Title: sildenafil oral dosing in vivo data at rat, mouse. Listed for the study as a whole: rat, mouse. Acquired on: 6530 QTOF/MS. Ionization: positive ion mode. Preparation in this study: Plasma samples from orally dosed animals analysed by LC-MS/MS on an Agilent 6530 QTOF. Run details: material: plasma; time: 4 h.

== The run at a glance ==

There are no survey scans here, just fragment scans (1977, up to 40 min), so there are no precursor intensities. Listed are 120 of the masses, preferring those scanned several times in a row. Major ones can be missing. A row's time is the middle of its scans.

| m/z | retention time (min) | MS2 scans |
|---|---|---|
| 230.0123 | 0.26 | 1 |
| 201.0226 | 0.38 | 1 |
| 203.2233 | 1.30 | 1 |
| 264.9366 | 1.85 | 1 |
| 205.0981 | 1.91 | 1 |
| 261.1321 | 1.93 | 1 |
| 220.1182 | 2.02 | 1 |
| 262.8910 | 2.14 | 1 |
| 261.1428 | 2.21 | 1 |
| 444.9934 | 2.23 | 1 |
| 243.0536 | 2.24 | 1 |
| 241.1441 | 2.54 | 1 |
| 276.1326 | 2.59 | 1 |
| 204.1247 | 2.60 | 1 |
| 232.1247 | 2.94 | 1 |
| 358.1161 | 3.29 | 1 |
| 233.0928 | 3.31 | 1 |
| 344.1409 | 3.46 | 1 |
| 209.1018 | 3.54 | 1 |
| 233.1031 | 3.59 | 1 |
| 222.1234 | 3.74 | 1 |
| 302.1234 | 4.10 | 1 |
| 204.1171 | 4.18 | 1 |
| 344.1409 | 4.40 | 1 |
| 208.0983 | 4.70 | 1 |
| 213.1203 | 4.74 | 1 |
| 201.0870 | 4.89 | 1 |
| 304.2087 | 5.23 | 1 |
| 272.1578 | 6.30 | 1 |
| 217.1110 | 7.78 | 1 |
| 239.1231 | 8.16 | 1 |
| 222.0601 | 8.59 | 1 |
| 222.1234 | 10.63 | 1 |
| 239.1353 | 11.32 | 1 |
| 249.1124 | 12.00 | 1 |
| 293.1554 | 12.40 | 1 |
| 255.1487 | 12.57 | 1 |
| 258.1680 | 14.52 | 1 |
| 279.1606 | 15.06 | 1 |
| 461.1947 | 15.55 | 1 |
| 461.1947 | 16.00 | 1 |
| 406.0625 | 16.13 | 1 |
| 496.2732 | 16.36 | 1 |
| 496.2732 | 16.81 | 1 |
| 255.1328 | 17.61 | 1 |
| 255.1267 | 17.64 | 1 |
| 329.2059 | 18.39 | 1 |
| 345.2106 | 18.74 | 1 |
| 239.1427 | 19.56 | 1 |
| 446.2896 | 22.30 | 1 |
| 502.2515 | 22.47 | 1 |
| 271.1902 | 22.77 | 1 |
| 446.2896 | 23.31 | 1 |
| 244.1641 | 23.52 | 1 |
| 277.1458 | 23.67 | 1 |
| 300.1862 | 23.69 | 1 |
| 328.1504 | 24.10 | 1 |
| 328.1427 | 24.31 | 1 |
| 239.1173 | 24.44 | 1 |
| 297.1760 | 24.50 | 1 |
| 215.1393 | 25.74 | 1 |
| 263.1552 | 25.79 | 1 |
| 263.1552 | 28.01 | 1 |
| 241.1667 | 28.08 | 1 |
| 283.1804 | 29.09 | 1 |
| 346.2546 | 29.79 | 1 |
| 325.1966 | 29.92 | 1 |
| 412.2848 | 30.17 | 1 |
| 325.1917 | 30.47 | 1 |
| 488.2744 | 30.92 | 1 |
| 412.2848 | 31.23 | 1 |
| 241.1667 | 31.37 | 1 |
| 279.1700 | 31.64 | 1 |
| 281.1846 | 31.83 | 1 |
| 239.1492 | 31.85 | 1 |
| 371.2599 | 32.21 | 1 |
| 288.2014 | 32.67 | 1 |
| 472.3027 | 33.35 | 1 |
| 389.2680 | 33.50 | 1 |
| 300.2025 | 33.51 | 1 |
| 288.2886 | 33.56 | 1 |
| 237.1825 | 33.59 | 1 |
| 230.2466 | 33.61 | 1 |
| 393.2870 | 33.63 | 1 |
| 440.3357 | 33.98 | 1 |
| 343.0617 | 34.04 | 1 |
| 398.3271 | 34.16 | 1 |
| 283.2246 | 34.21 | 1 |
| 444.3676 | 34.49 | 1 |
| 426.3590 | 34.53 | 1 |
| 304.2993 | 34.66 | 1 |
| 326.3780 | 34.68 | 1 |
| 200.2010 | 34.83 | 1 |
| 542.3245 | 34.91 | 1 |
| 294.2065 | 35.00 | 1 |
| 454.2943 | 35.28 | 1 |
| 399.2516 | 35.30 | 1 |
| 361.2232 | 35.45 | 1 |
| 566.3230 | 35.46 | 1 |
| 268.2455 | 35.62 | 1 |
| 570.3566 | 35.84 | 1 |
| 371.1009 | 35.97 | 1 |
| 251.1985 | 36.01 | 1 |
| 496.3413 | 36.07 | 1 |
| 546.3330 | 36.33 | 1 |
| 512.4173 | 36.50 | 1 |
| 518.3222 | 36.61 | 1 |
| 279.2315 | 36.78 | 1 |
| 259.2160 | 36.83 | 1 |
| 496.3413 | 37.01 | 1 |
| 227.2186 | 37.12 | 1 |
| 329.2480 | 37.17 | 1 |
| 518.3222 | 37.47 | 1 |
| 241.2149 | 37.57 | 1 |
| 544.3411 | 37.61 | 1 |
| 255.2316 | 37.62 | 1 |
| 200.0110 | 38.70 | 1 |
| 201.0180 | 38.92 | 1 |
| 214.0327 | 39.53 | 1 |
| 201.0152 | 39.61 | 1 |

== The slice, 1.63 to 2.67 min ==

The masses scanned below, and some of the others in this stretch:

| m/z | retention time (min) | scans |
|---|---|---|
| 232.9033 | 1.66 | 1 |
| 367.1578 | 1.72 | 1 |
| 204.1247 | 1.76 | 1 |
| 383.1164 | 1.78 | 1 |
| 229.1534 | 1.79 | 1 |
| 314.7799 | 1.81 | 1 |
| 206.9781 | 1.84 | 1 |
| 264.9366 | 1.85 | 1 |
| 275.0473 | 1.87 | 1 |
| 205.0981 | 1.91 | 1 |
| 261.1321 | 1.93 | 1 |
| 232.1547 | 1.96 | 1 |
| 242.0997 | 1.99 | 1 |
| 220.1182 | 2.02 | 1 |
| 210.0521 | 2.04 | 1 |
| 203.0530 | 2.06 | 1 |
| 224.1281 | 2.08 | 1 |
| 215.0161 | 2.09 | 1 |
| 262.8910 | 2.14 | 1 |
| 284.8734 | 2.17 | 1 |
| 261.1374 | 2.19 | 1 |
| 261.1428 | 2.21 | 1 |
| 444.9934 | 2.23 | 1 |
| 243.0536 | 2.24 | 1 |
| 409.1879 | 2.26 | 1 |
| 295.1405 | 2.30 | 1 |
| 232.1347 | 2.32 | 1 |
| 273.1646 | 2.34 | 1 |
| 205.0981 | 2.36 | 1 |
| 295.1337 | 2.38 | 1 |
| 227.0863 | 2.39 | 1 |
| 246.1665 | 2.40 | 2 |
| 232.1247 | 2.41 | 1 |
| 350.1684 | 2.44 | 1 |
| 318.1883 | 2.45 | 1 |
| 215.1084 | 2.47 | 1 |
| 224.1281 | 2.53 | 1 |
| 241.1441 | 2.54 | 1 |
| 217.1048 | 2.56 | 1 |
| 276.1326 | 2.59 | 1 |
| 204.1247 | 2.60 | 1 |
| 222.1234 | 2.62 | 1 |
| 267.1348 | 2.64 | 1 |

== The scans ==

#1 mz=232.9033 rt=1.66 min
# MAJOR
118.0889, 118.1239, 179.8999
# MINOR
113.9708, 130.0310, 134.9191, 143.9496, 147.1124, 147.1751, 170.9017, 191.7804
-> Not annotated.

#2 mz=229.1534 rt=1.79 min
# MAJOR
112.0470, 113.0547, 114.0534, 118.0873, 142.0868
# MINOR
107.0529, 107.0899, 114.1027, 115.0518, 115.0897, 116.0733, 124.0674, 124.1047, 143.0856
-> Ion C11H21N2O3+, likely [M+H]+ of C11H20N2O3; structure open. A better scan would help confirm this. (p = 0.76).
Assigned peaks:
- 118.0873 C5H12NO2+
- 142.0868 C7H12NO2+ (C4H9NO lost)

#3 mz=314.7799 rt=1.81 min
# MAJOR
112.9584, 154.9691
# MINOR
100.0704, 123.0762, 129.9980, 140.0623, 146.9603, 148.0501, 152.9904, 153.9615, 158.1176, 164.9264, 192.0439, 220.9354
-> Likely inorganic or metal-containing ion. (p = 0.80)

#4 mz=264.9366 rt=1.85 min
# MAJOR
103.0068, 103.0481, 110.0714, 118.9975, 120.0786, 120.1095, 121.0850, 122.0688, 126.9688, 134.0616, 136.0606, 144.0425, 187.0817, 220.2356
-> Unassigned.

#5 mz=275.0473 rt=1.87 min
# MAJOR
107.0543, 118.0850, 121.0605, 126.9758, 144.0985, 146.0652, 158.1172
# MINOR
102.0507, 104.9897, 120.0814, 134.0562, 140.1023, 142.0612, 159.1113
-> No annotation.

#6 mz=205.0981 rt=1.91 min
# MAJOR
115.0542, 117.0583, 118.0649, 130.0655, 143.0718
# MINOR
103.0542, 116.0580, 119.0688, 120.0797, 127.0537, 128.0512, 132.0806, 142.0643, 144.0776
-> [M+H]+ of Tryptophan (C11H12N2O2); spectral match. NC(Cc1c[nH]c2ccccc12)C(=O)O. Belongs to Indoles and derivatives.
Assigned peaks:
- 103.0542 C8H7+
- 115.0542 C9H7+ (C2H6N2O2 lost)
- 117.0583 C8H7N+•
- 118.0649 C8H8N+ (*c1c[nH]c2ccccc12)
- 127.0537 C10H7+ (CH6N2O2 lost)
- 130.0655 C9H8N+ indolylmethyl (quinolinium)
- 132.0806 C9H10N+ (*Cc1c[nH]c2ccccc12)
- 142.0643 C10H8N+ (CH5NO2 lost)
- 143.0718 C10H9N+•

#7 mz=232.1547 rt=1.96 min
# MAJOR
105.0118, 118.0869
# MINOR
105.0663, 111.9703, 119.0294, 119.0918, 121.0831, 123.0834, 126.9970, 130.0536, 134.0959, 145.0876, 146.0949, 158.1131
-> Ion formula probably C11H22NO4+. (p = 0.89).
Assigned peaks:
- 118.0869 C5H12NO2+
- 134.0959 C9H12N+

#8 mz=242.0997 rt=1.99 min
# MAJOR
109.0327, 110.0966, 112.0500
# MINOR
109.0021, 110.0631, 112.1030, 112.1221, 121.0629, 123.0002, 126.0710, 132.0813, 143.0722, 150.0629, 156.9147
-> Ion formula probably C9H17NNaO5+. Another ion of the same compound would help confirm this. (p = 0.82).
Assigned peaks:
- 110.0966 C7H12N+
- 121.0629 C6H10NaO+
- 132.0813 C9H10N+

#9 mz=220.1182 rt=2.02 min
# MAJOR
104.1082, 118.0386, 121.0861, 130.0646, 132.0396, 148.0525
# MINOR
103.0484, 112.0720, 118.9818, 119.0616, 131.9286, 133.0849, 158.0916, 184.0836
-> Ion formula probably C9H18NO5+.

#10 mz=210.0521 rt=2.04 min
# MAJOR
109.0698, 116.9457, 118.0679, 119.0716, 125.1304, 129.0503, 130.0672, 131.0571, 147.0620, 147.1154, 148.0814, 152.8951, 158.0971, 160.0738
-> Ion formula probably C11H9NNaO2+. Another ion of the same compound would help confirm this. Much of the strong signal is not assigned to this ion.

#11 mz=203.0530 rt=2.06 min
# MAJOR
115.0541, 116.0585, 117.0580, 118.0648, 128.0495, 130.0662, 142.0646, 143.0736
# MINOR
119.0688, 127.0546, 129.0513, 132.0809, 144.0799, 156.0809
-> Fragments with one fitting formula: 130.0662 C9H8N+, 128.0495 C9H6N+, 127.0546 C10H7+, 115.0541 C9H7+. Possible markers: 130.0662 (indole methylene).

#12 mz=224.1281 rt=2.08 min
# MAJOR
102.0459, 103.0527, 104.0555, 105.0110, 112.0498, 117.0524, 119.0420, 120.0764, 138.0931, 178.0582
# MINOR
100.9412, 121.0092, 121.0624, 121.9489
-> Ion formula probably C12H18NO3+. Much of the strong signal is not assigned to this ion.

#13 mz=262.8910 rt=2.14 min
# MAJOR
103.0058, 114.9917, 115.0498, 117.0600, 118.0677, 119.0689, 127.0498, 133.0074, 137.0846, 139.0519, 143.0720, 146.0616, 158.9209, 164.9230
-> Not annotated.

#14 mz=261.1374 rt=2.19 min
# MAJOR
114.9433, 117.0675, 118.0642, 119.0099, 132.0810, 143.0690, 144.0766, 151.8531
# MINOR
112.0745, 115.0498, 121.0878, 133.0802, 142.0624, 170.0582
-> Fragments with one fitting formula: 132.0810 C9H10N+, 115.0498 C4H7N2O2+.

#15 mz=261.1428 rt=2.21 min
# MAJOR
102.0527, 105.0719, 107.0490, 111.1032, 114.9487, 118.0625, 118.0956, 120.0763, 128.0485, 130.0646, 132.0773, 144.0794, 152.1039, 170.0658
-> Unassigned.

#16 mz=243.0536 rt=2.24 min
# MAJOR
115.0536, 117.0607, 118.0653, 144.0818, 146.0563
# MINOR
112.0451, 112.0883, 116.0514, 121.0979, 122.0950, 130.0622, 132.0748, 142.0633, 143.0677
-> Ion formula probably C10H12ClN2O3+. (p = 0.58).
Assigned peaks:
- 115.0536 C9H7+
- 118.0653 C8H8N+
- 144.0818 C10H10N+ (H2ClNO3 lost)

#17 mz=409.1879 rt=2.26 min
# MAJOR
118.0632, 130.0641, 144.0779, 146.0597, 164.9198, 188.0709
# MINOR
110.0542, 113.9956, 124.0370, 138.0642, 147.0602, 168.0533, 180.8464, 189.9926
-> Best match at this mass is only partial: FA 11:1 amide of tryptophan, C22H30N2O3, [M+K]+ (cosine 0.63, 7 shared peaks).

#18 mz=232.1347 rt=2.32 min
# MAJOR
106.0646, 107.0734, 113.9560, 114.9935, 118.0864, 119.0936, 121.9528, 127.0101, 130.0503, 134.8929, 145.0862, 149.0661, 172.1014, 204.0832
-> Unassigned.

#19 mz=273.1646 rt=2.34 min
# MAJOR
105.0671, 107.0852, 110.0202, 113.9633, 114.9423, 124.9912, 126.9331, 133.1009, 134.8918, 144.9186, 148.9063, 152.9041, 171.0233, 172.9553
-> Fragments with one fitting formula: 107.0852 C8H11+.

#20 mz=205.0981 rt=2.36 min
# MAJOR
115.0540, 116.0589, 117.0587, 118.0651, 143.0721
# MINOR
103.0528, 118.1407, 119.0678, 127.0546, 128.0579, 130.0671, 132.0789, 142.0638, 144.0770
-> Putatively Tryptophan (C11H12N2O2, [M+H]+): NC(Cc1c[nH]c2ccccc12)C(=O)O A positional isomer or stereoisomer could give the same spectrum. Class: Organoheterocyclic compounds / Indoles and derivatives.
Assigned peaks:
- 115.0540 C9H7+ (C2H6N2O2 lost)
- 118.0651 C8H8N+ (*c1c[nH]c2ccccc12)
- 127.0546 C10H7+ (CH6N2O2 lost)
- 143.0721 C10H9N+•

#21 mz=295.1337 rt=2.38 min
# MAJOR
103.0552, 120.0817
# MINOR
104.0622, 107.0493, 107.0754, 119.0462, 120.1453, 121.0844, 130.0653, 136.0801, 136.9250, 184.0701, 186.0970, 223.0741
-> Fragments with one fitting formula: 120.0817 C8H10N+, 103.0552 C8H7+. Possible markers: 120.0817 (phenylalanine immonium).

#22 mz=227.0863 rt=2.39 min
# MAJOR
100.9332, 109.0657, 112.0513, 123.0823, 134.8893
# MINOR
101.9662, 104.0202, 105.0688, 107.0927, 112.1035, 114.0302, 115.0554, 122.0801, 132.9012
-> Fragments with one fitting formula: 122.0801 C4H12NO3+, 109.0657 C7H9O+.

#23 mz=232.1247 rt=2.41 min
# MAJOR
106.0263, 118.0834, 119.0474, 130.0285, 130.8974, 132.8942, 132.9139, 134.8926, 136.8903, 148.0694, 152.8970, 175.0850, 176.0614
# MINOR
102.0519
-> Mass differences fit C4H8 to 176.0614.

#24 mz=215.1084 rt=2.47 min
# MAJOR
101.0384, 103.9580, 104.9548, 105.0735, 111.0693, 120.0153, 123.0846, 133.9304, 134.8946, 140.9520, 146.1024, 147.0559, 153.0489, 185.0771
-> Fragments with one fitting formula: 101.0384 C8H5+.

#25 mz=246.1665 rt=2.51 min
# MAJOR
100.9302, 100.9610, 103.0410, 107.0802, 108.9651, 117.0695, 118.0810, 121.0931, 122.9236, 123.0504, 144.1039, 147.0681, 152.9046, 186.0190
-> No annotation.

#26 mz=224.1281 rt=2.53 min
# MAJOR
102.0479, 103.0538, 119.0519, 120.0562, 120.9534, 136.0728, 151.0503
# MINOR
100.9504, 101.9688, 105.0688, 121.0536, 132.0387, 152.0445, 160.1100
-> Ion formula probably C12H18NO3+. Much of the strong signal is not assigned to this ion.

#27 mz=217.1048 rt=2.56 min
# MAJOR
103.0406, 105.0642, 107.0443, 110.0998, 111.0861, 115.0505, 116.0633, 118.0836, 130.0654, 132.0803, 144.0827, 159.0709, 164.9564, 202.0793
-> Unknown.

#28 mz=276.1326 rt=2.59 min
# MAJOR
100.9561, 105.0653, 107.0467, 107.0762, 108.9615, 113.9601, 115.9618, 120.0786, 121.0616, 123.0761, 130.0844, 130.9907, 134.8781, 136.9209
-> Fragments with one fitting formula: 105.0653 C3H9N2O2+.

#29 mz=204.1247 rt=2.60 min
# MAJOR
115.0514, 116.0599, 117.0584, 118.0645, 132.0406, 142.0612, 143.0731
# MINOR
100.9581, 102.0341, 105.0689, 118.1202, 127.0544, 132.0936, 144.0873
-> Ion formula probably C10H14N5+.

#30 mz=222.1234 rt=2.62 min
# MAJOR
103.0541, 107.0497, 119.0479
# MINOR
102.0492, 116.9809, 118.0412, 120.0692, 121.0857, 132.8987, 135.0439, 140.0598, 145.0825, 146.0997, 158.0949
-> Ion formula probably C11H16N3O2+. (p = 0.58).
Assigned peaks:
- 103.0541 C8H7+
- 107.0497 C7H7O+
- 135.0439 C8H7O2+ (C3H9N3 lost)

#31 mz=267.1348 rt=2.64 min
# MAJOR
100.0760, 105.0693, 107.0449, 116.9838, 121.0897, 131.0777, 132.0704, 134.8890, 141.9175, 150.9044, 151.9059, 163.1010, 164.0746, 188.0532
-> No annotation.

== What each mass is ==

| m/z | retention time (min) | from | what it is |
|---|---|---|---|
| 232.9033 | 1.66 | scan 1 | unknown |
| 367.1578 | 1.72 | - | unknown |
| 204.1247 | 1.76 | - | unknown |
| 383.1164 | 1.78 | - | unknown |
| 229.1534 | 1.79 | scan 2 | probably C11H20N2O3 [M+H]+ |
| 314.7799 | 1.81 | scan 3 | probably an inorganic or metal-containing ion |
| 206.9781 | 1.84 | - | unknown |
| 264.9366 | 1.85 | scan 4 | unknown |
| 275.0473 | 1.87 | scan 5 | unknown |
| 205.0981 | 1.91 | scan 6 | putatively Tryptophan, C11H12N2O2 [M+H]+ |
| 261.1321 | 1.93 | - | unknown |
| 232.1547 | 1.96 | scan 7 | tentatively C11H22NO4+ |
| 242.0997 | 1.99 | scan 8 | tentatively C9H17NNaO5+ |
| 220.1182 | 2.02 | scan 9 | tentatively C9H18NO5+ |
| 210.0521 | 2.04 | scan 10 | tentatively C11H9NNaO2+ (the spectrum may be mixed) |
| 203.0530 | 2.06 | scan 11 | unknown |
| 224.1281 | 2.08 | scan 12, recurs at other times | tentatively C12H18NO3+ (the spectrum may be mixed) (perhaps background, or a peak's tail) |
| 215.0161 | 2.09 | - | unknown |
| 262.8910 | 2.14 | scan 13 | unknown |
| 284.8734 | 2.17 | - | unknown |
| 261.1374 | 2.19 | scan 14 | unknown |
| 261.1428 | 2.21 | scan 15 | unknown |
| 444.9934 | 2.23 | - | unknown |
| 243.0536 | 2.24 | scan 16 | tentatively C10H12ClN2O3+ |
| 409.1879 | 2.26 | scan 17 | unknown |
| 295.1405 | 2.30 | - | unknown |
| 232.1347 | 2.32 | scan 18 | unknown |
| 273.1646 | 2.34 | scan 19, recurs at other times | unknown (perhaps background, or a peak's tail) |
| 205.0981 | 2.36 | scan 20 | putatively Tryptophan, C11H12N2O2 [M+H]+ |
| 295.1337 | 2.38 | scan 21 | unknown |
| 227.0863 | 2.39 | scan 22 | unknown |
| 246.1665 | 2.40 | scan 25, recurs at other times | unknown (perhaps background, or a peak's tail) |
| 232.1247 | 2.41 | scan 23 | unknown |
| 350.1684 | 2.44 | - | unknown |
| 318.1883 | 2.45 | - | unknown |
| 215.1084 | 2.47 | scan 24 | unknown |
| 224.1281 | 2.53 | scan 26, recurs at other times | tentatively C12H18NO3+ (the spectrum may be mixed) (perhaps background, or a peak's tail) |
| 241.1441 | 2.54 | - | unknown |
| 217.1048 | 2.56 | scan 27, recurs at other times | unknown (perhaps background, or a peak's tail) |
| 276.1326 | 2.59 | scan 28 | unknown |
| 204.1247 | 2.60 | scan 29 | tentatively C10H14N5+ |
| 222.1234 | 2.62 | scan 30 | tentatively C11H16N3O2+ |
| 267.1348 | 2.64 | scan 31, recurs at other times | unknown (perhaps background, or a peak's tail) |